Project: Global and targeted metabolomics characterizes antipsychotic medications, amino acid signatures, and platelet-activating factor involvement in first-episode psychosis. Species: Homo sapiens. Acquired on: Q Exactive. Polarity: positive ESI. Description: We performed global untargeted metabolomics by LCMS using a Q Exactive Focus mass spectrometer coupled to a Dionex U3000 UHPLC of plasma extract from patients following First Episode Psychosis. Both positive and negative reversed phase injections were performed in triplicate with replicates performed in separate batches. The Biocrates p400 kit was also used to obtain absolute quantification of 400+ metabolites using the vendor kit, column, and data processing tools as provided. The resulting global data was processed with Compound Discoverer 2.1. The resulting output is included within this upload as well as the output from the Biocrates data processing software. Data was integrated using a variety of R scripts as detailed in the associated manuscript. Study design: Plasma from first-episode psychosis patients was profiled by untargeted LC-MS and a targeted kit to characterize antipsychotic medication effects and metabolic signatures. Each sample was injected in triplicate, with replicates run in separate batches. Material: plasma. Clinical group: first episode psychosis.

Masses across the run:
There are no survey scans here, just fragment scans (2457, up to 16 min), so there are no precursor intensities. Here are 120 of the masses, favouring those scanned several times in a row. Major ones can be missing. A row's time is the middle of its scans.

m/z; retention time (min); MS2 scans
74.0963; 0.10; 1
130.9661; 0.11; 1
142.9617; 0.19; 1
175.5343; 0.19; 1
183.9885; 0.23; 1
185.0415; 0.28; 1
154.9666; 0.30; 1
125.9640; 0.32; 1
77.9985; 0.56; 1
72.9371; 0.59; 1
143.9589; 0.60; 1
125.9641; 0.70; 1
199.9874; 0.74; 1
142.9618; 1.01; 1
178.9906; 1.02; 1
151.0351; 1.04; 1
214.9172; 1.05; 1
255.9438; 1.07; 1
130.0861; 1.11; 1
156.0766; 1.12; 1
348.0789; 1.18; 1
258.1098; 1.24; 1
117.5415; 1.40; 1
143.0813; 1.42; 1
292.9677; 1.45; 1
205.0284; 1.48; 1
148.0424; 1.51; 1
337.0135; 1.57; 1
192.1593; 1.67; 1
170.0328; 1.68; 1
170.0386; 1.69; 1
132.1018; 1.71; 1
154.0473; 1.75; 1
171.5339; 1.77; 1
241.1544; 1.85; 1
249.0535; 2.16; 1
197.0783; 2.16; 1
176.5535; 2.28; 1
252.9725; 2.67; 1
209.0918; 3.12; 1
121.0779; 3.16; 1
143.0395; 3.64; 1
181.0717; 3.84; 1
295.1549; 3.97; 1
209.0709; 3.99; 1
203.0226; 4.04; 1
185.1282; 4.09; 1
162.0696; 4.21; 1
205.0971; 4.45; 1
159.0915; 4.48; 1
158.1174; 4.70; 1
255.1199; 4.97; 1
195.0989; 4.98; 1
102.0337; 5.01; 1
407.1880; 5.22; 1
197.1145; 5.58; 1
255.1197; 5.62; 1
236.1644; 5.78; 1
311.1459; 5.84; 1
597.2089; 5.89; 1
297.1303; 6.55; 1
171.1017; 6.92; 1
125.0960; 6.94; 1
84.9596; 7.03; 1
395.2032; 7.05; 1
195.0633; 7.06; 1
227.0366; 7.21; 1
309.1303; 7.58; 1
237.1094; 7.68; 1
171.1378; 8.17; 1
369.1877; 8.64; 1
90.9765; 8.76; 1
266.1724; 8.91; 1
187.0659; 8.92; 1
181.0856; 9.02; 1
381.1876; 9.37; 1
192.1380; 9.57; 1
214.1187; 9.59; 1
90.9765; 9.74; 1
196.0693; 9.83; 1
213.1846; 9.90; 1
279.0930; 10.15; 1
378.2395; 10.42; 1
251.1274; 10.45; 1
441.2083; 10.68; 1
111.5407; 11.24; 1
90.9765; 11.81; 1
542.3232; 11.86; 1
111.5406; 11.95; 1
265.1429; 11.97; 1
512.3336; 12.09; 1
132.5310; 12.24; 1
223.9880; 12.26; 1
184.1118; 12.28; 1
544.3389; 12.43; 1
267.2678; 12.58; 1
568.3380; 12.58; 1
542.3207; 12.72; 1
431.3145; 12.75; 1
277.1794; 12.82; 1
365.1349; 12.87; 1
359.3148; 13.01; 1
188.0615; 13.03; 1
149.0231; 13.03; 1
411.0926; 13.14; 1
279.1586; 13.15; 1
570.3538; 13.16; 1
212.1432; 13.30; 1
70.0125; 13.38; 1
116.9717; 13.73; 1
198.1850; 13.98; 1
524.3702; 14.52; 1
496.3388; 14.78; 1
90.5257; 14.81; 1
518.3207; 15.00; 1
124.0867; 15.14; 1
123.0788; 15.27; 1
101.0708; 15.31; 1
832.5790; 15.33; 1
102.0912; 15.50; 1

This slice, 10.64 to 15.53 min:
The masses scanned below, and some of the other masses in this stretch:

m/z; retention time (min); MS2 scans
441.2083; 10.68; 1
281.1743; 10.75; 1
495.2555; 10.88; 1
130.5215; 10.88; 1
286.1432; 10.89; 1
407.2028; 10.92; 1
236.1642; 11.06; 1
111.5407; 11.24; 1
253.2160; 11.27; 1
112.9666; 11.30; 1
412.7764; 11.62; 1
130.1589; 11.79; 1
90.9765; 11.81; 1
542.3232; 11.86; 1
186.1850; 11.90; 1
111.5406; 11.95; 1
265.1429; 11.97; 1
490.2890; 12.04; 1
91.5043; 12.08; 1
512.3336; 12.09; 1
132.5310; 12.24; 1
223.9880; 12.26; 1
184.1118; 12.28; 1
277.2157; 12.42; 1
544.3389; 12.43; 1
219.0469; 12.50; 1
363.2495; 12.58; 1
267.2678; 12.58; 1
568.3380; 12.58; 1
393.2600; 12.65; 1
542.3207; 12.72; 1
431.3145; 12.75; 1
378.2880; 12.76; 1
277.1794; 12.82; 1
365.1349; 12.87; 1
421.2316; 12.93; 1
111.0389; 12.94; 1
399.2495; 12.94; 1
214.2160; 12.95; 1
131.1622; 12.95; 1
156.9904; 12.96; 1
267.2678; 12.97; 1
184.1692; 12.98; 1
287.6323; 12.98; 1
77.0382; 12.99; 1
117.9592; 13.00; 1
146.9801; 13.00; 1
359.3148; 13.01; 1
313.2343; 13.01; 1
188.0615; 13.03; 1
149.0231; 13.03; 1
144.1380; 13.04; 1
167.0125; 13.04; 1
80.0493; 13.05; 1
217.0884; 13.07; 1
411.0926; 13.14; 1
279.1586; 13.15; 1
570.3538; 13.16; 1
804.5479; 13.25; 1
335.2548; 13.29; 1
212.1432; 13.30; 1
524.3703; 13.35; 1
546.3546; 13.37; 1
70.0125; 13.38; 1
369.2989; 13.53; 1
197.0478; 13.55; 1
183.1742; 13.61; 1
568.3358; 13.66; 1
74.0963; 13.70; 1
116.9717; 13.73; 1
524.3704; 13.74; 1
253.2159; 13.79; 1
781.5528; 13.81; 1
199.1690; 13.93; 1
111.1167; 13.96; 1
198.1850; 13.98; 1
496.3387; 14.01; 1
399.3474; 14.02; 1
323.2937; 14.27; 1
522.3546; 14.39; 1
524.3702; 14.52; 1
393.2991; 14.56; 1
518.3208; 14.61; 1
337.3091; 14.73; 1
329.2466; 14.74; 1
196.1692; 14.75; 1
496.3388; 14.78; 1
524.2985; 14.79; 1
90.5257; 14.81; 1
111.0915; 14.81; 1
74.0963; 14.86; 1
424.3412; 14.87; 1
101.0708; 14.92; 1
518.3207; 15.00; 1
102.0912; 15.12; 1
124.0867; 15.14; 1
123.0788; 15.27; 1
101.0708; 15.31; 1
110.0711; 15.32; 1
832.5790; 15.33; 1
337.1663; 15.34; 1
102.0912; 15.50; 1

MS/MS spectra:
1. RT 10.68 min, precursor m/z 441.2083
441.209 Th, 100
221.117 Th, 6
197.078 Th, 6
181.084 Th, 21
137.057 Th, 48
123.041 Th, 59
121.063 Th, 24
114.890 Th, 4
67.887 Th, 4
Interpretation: Ion formula probably C20H34NaO9+. Confidence 0.65.
Peaks:
  121.063 C6H10NaO+
  123.041 C5H8NaO2+
  137.057 C6H10NaO2+
  181.084 C8H14NaO3+
  197.078 C8H14NaO4+
  221.117 C13H17O3+
  441.209 C20H34NaO9+ precursor

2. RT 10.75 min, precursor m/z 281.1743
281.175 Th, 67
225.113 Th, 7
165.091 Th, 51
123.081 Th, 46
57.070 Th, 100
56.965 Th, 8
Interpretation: Ion formula C16H25O4+; adduct and structure open. Confidence 0.99.
Peaks:
  57.070 C4H9+
  123.081 C8H11O+
  165.091 C10H13O2+
  281.175 C16H25O4+ precursor

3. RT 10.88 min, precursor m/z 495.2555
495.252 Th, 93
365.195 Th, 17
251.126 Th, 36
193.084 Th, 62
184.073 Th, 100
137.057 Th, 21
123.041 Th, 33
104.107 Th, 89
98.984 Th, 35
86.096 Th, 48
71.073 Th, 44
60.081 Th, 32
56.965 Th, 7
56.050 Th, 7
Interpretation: Fragments with one fitting formula: 104.107 C5H14NO+, 86.096 C5H12N+, 60.081 C3H10N+, 56.050 C3H6N+. Commonly read as 104.107 (choline), though other structures fit. No confident formula. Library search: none.

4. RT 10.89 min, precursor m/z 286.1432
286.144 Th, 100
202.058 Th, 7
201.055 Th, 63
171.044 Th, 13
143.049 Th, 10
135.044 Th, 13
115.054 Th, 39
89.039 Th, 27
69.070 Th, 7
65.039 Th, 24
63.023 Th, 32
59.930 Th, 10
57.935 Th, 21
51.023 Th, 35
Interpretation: Ion formula C17H20NO3+; adduct and structure open. Confidence 1.00. Likely class: Benzodioxoles.
Peaks:
  51.023 C4H3+
  63.023 C5H3+
  65.039 C5H5+
  69.070 C5H9+
  89.039 C7H5+
  115.054 C9H7+
  135.044 C8H7O2+
  143.049 C10H7O+
  171.044 C11H7O2+
  201.055 C12H9O3+
  286.144 C17H20NO3+ precursor

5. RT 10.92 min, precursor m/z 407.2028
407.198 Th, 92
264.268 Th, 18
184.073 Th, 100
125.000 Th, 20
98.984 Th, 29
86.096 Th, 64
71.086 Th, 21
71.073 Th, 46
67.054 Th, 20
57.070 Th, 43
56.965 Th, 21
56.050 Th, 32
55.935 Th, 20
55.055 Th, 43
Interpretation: Fragments with one fitting formula: 86.096 C5H12N+, 71.086 C5H11+, 67.054 C5H7+, 57.070 C4H9+, 56.050 C3H6N+, 55.055 C4H7+. No confident formula. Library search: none.

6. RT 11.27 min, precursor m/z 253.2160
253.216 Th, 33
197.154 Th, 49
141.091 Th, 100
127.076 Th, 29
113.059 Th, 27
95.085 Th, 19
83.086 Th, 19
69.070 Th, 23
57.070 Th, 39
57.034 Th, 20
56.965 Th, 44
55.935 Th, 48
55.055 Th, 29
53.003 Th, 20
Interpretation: Likely formula C16H28O2 ([M+H]+, ion C16H29O2+). Confidence 0.91.
Peaks:
  53.003 C3HO+
  55.055 C4H7+
  57.034 C3H5O+
  57.070 C4H9+
  69.070 C5H9+
  83.086 C6H11+
  95.085 C7H11+
  113.059 C6H9O2+
  127.076 C7H11O2+
  141.091 C8H13O2+
  197.154 C12H21O2+
  253.216 C16H29O2+ precursor

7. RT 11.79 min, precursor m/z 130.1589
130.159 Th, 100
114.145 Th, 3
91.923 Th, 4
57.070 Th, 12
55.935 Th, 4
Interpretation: Ion formula C8H20N+; adduct and structure open. Confidence 1.00. Likely class: Organonitrogen compounds.
Peaks:
  57.070 C4H9+
  130.159 C8H20N+ precursor

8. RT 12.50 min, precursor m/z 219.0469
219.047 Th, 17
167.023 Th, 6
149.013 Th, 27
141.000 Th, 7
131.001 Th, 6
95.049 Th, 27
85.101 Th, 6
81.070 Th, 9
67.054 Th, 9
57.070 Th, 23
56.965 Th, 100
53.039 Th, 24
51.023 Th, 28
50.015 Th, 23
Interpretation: Ion formula C12H11O2S+; adduct and structure open. A better scan would help confirm this.

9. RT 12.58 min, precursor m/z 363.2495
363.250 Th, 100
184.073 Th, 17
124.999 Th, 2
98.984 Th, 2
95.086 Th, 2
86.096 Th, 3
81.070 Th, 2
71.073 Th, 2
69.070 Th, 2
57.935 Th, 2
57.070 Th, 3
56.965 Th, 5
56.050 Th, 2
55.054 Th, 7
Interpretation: Fragments with one fitting formula: 95.086 C7H11+, 86.096 C5H12N+, 81.070 C6H9+, 69.070 C5H9+, 57.070 C4H9+, 56.050 C3H6N+, 55.054 C4H7+. No confident formula. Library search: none.

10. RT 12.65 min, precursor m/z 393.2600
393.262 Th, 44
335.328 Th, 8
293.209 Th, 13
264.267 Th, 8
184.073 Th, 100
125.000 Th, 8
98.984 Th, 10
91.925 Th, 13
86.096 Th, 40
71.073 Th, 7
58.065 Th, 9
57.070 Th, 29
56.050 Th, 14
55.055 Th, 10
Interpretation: Fragments with one fitting formula: 86.096 C5H12N+, 58.065 C3H8N+, 57.070 C4H9+, 56.050 C3H6N+, 55.055 C4H7+. No confident formula. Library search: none.

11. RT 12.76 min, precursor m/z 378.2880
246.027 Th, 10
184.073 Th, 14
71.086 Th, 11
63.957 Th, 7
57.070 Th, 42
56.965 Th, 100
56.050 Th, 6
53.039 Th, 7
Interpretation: Fragments with one fitting formula: 71.086 C5H11+, 57.070 C4H9+, 56.050 C3H6N+, 53.039 C4H5+. No confident formula. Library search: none.

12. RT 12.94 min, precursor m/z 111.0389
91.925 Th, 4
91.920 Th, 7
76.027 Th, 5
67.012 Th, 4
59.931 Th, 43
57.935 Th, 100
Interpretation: Reads as inorganic or metal-containing ion. Confidence 0.80.

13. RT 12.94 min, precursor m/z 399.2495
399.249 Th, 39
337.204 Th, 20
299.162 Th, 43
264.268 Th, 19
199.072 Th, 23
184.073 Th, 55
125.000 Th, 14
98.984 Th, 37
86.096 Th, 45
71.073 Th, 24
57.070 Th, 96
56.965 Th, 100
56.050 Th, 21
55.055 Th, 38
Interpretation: Fragments with one fitting formula: 86.096 C5H12N+, 57.070 C4H9+, 56.050 C3H6N+, 55.055 C4H7+. No confident formula. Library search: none.

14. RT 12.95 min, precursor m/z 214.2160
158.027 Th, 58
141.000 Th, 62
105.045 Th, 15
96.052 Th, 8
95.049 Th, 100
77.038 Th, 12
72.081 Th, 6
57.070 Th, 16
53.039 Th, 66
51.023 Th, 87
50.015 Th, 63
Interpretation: Ion formula probably C13H28NO+.

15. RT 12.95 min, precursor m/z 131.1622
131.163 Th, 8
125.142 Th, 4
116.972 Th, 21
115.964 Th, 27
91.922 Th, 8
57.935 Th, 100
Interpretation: Reads as inorganic or metal-containing ion. Confidence 0.80.

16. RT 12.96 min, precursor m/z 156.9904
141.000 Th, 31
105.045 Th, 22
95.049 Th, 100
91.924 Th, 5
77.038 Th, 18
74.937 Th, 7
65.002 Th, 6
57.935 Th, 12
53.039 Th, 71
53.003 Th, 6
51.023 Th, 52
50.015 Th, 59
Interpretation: No confident formula. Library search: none.

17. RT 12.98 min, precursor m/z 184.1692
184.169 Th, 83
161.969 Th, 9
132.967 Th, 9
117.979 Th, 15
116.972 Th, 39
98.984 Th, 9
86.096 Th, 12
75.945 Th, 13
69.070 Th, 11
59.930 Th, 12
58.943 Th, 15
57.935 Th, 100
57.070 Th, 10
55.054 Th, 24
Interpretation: Ion formula probably C11H22NO+. Some main peaks are unassigned, so the spectrum may be mixed.

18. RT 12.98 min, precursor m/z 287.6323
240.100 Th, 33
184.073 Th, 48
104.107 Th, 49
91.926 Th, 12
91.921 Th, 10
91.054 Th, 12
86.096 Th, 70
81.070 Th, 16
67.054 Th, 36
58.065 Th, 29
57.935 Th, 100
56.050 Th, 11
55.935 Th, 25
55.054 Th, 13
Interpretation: Fragments with one fitting formula: 86.096 C5H12N+, 81.070 C6H9+, 67.054 C5H7+, 58.065 C3H8N+, 56.050 C3H6N+, 55.054 C4H7+. No confident formula. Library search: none.

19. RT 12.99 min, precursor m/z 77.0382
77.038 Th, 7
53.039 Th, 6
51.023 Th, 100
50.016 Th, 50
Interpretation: Tentatively Phenol, Oc1ccccc1 (C6H6O, [M+H-H2O]+). Confidence 0.67.
Peaks:
  50.016 C4H2+•
  51.023 C4H3+
  77.038 C6H5+ precursor
Structure candidates for C6H6O [M+H-H2O]+, most likely first:
  Phenol, Oc1ccccc1 0.67
  something else 0.33

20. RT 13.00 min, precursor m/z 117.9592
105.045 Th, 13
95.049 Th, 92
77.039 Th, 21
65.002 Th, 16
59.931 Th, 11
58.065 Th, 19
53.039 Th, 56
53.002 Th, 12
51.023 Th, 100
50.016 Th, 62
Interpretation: No confident formula. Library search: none.

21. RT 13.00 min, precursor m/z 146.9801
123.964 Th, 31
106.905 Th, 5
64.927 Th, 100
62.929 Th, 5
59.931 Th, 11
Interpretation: Reads as inorganic or metal-containing ion. Confidence 0.80.

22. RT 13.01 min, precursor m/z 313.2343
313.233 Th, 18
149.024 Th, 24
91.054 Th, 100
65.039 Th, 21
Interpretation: Fragments with one fitting formula: 91.054 C7H7+, 65.039 C5H5+. Commonly read as 91.054 (benzyl or tropylium), though other structures fit. Ranked ion formulas (unconfirmed): C16H34NaO4+ 0.13. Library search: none.

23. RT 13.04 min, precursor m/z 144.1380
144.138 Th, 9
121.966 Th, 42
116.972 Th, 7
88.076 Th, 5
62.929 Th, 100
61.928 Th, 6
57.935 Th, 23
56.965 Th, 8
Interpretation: Ion formula C8H18NO+; adduct and structure open. A better scan would help confirm this. Some main peaks are unassigned, so the spectrum may be mixed.

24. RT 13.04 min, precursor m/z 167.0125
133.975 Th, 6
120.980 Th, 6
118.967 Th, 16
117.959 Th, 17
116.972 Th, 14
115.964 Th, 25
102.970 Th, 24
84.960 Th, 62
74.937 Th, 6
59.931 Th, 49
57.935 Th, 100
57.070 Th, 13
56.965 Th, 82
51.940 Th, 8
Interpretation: Reads as inorganic or metal-containing ion. Confidence 0.80.

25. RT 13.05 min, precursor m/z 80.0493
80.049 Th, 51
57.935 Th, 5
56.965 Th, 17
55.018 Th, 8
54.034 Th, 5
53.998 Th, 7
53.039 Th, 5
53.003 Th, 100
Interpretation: Ion formula probably C5H6N+. The call may need more than this one scan. Some main peaks are unassigned, so the spectrum may be mixed.

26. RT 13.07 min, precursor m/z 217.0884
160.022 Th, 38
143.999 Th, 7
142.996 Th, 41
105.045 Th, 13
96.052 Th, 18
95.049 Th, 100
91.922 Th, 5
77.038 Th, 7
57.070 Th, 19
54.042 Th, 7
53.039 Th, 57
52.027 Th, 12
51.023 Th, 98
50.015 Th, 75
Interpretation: Fragments with one fitting formula: 95.049 C6H7O+, 57.070 C4H9+, 53.039 C4H5+, 51.023 C4H3+. Ranked ion formulas (unconfirmed): C10H17O3S+ 0.24. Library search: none.

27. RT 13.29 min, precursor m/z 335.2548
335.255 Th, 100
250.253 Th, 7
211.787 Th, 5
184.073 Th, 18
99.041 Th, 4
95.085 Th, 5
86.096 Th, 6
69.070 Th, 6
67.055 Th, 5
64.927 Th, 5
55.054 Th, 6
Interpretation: Fragments with one fitting formula: 95.085 C7H11+, 86.096 C5H12N+, 69.070 C5H9+, 67.055 C5H7+, 55.054 C4H7+. No confident formula. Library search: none.

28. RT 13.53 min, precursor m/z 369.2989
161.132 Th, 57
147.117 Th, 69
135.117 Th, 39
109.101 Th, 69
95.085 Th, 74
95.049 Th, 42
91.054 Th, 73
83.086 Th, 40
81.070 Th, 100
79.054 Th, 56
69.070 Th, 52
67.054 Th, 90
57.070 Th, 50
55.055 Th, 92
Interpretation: Ion formula C22H41O4+; adduct and structure open. Confidence 0.95.
Peaks:
  55.055 C4H7+
  57.070 C4H9+
  67.054 C5H7+
  69.070 C5H9+
  79.054 C6H7+
  81.070 C6H9+
  83.086 C6H11+
  91.054 C7H7+
  95.049 C6H7O+
  95.085 C7H11+
  109.101 C8H13+
  135.117 C10H15+
  147.117 C11H15+
  161.132 C12H17+

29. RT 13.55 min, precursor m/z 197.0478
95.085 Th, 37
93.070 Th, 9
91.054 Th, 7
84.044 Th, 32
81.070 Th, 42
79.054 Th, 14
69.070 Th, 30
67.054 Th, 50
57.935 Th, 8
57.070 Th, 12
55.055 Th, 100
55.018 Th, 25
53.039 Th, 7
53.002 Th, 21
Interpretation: Fragments with one fitting formula: 93.070 C7H9+, 91.054 C7H7+, 84.044 C4H6NO+, 81.070 C6H9+, 79.054 C6H7+, 69.070 C5H9+, 67.054 C5H7+, 57.070 C4H9+, 55.055 C4H7+, 55.018 C3H3O+, 53.039 C4H5+. Commonly read as 84.044 (glutamate or glutamine fragment), though other structures fit. Ranked ion formulas (unconfirmed): C9H10ClN2O+ 0.38. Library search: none.

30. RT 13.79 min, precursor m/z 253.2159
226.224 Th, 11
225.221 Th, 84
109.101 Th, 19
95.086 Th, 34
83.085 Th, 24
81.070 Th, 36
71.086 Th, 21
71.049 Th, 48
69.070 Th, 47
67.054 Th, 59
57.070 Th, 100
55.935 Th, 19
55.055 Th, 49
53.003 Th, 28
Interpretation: Ion formula C16H29O2+; adduct and structure open. Confidence 1.00. Likely class: Fatty Acyls.
Peaks:
  53.003 C3HO+
  55.055 C4H7+
  57.070 C4H9+
  67.054 C5H7+
  69.070 C5H9+
  71.049 C4H7O+
  71.086 C5H11+
  81.070 C6H9+
  83.085 C6H11+
  95.086 C7H11+
  109.101 C8H13+
  225.221 C15H29O+

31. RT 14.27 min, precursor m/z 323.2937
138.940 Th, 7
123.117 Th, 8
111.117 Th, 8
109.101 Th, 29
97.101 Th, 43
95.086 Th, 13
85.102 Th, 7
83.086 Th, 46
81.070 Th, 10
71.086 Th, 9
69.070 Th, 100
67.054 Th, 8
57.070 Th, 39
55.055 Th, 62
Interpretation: Ion formula C21H39O2+; adduct and structure open. Confidence 0.98.
Peaks:
  55.055 C4H7+
  57.070 C4H9+
  67.054 C5H7+
  69.070 C5H9+
  71.086 C5H11+
  81.070 C6H9+
  83.086 C6H11+
  85.102 C6H13+
  95.086 C7H11+
  97.101 C7H13+
  109.101 C8H13+
  111.117 C8H15+
  123.117 C9H15+

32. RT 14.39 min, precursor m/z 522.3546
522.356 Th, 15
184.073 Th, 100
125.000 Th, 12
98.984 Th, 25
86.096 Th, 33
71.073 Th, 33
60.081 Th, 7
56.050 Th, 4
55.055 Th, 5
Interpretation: Ion formula C26H53NO7P+; adduct and structure open. Confidence 1.00. Likely class: Glycerophospholipids.
Peaks:
  55.055 C4H7+
  56.050 C3H6N+
  60.081 C3H10N+
  86.096 C5H12N+
  98.984 H4O4P+
  125.000 C2H6O4P+
  184.073 C5H15NO4P+
  522.356 C26H53NO7P+ precursor

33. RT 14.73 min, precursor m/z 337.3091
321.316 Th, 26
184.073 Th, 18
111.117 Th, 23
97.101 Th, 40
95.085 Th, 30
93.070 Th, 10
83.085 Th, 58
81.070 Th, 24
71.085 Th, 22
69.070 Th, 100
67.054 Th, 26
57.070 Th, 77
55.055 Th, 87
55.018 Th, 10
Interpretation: Ion formula C22H41O2+; adduct and structure open. Confidence 0.97.
Peaks:
  55.018 C3H3O+
  55.055 C4H7+
  57.070 C4H9+
  67.054 C5H7+
  69.070 C5H9+
  71.085 C5H11+
  81.070 C6H9+
  83.085 C6H11+
  93.070 C7H9+
  95.085 C7H11+
  97.101 C7H13+
  111.117 C8H15+

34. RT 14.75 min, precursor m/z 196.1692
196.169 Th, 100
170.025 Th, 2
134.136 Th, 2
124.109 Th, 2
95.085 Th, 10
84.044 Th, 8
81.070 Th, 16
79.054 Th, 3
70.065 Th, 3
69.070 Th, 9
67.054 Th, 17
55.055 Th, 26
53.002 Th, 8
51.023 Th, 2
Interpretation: Likely formula C12H21NO ([M+H]+, ion C12H22NO+). Confidence 0.72.
Peaks:
  51.023 C4H3+
  53.002 C3HO+
  55.055 C4H7+
  67.054 C5H7+
  69.070 C5H9+
  70.065 C4H8N+
  79.054 C6H7+
  81.070 C6H9+
  84.044 C4H6NO+
  95.085 C7H11+
  196.169 C12H22NO+ precursor
Structure candidates for C12H21NO [M+H]+, most likely first:
  5-[(E)-oct-1-enyl]pyrrolidin-2-one, CCCCCCC=CC1CCC(=O)N1 0.16
  something else 0.84

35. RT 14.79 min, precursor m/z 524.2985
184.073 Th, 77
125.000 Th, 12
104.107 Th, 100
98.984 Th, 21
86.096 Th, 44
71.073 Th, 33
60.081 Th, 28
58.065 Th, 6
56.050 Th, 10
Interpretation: A weak lead: PC 16:1;O, C24H46NO9P, [M+H]+. Confidence 0.69.
Peaks:
  56.050 C3H6N+
  58.065 C3H8N+
  60.081 C3H10N+
  86.096 C5H12N+
  98.984 H4O4P+
  104.107 C5H14NO+
  125.000 C2H6O4P+
  184.073 C5H15NO4P+

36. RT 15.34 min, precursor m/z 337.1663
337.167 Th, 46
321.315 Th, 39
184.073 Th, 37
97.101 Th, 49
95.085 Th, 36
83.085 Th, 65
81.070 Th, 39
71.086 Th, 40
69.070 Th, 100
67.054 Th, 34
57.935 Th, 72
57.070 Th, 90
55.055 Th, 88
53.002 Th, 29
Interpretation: Fragments with one fitting formula: 97.101 C7H13+, 95.085 C7H11+, 83.085 C6H11+, 81.070 C6H9+, 71.086 C5H11+, 69.070 C5H9+, 67.054 C5H7+, 57.070 C4H9+, 55.055 C4H7+. No confident formula. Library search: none.

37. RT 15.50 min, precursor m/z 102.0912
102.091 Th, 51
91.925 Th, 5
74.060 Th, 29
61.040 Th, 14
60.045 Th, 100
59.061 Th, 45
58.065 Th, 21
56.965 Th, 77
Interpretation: Ion formula C5H12NO+; adduct and structure open. Confidence 0.99.
Peaks:
  58.065 C3H8N+
  60.045 C2H6NO+
  74.060 C3H8NO+
  102.091 C5H12NO+ precursor

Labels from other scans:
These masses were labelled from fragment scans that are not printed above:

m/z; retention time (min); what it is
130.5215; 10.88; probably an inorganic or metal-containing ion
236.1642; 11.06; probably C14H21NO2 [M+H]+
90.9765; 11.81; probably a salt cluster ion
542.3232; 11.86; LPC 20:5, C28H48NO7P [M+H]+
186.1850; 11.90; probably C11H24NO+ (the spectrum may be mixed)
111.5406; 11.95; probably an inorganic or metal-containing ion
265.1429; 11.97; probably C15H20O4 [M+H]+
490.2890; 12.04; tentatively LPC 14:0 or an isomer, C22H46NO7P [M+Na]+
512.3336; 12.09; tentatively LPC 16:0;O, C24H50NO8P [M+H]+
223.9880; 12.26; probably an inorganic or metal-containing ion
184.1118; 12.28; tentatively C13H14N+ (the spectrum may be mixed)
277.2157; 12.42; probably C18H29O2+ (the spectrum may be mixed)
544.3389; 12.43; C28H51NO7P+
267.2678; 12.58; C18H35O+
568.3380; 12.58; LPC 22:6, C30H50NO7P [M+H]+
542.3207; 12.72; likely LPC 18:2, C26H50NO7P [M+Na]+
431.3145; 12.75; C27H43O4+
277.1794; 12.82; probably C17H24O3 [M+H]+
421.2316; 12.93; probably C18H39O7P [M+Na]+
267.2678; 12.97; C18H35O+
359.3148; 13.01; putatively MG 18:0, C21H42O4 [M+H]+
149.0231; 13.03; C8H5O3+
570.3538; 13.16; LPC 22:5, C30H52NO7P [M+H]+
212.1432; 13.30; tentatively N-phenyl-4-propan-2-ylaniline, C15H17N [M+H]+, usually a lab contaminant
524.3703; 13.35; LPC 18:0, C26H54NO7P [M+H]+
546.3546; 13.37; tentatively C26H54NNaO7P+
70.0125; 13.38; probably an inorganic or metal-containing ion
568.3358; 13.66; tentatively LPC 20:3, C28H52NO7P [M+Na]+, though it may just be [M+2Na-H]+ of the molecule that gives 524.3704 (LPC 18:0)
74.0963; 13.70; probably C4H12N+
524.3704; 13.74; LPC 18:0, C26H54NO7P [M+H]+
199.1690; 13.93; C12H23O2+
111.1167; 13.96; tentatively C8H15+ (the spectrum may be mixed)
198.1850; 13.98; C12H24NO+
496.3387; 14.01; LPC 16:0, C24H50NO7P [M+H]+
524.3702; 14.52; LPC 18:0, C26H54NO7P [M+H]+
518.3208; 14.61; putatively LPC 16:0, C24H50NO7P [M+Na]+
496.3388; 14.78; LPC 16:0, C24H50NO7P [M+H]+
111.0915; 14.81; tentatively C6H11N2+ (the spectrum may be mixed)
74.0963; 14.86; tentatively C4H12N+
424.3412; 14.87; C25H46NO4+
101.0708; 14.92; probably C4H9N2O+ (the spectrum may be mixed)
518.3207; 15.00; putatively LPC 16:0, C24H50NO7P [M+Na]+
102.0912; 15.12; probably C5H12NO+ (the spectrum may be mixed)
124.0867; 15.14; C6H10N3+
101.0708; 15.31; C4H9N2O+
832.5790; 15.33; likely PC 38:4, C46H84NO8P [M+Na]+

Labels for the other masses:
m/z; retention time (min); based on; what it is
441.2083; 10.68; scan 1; tentatively C20H34NaO9+
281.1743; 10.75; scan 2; C16H25O4+
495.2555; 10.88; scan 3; unknown
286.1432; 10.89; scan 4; C17H20NO3+
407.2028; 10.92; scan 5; unknown
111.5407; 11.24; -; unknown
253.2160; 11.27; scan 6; probably C16H28O2 [M+H]+
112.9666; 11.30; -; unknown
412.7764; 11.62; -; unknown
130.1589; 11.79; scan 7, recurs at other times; C8H20N+ (perhaps background, or a peak's tail)
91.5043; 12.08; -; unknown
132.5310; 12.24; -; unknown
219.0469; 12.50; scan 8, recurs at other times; probably C12H11O2S+ (perhaps background, or a peak's tail)
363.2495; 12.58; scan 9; unknown
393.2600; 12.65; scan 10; unknown
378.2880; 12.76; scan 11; unknown
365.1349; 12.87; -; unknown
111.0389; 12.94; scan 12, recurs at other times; probably an inorganic or metal-containing ion (perhaps background, or a peak's tail)
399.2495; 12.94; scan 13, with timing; probably [M+H]+ of the molecule that gives 421.2316 (C18H39O7P)
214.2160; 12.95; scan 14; tentatively C13H28NO+
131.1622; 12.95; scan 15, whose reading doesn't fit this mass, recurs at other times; unknown (perhaps background, or a peak's tail)
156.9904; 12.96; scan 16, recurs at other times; unknown (perhaps background, or a peak's tail)
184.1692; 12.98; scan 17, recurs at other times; tentatively C11H22NO+ (the spectrum may be mixed) (perhaps background, or a peak's tail)
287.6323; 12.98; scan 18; unknown
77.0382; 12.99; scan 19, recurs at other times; tentatively Phenol, C6H6O [M+H-H2O]+ (perhaps background, or a peak's tail)
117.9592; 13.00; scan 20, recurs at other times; unknown (perhaps background, or a peak's tail)
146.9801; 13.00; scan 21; probably an inorganic or metal-containing ion
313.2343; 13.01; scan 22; unknown
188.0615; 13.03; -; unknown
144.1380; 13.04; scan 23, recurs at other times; probably C8H18NO+ (the spectrum may be mixed) (perhaps background, or a peak's tail)
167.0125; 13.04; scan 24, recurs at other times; probably an inorganic or metal-containing ion (perhaps background, or a peak's tail)
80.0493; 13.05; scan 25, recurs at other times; tentatively C5H6N+ (the spectrum may be mixed) (perhaps background, or a peak's tail)
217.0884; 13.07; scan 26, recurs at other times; unknown (perhaps background, or a peak's tail)
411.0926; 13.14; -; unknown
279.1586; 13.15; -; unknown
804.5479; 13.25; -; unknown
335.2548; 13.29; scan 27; unknown
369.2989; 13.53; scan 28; C22H41O4+
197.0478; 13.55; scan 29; unknown
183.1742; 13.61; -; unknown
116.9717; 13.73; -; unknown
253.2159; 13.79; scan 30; C16H29O2+
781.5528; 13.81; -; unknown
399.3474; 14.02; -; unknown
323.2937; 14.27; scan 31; C21H39O2+
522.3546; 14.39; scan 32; C26H53NO7P+
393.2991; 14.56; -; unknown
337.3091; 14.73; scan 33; C22H41O2+
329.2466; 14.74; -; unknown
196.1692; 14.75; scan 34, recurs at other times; probably C12H21NO [M+H]+ (perhaps background, or a peak's tail)
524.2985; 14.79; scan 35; tentatively PC 16:1;O, C24H46NO9P [M+H]+
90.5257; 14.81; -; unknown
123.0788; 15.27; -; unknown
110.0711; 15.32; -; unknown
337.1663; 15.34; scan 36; unknown
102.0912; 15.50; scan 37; C5H12NO+

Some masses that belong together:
- At 12.93 min, 2 masses probably come from one molecule, C18H39O7P: 421.2316 [M+Na]+ and 399.2495 [M+H]+.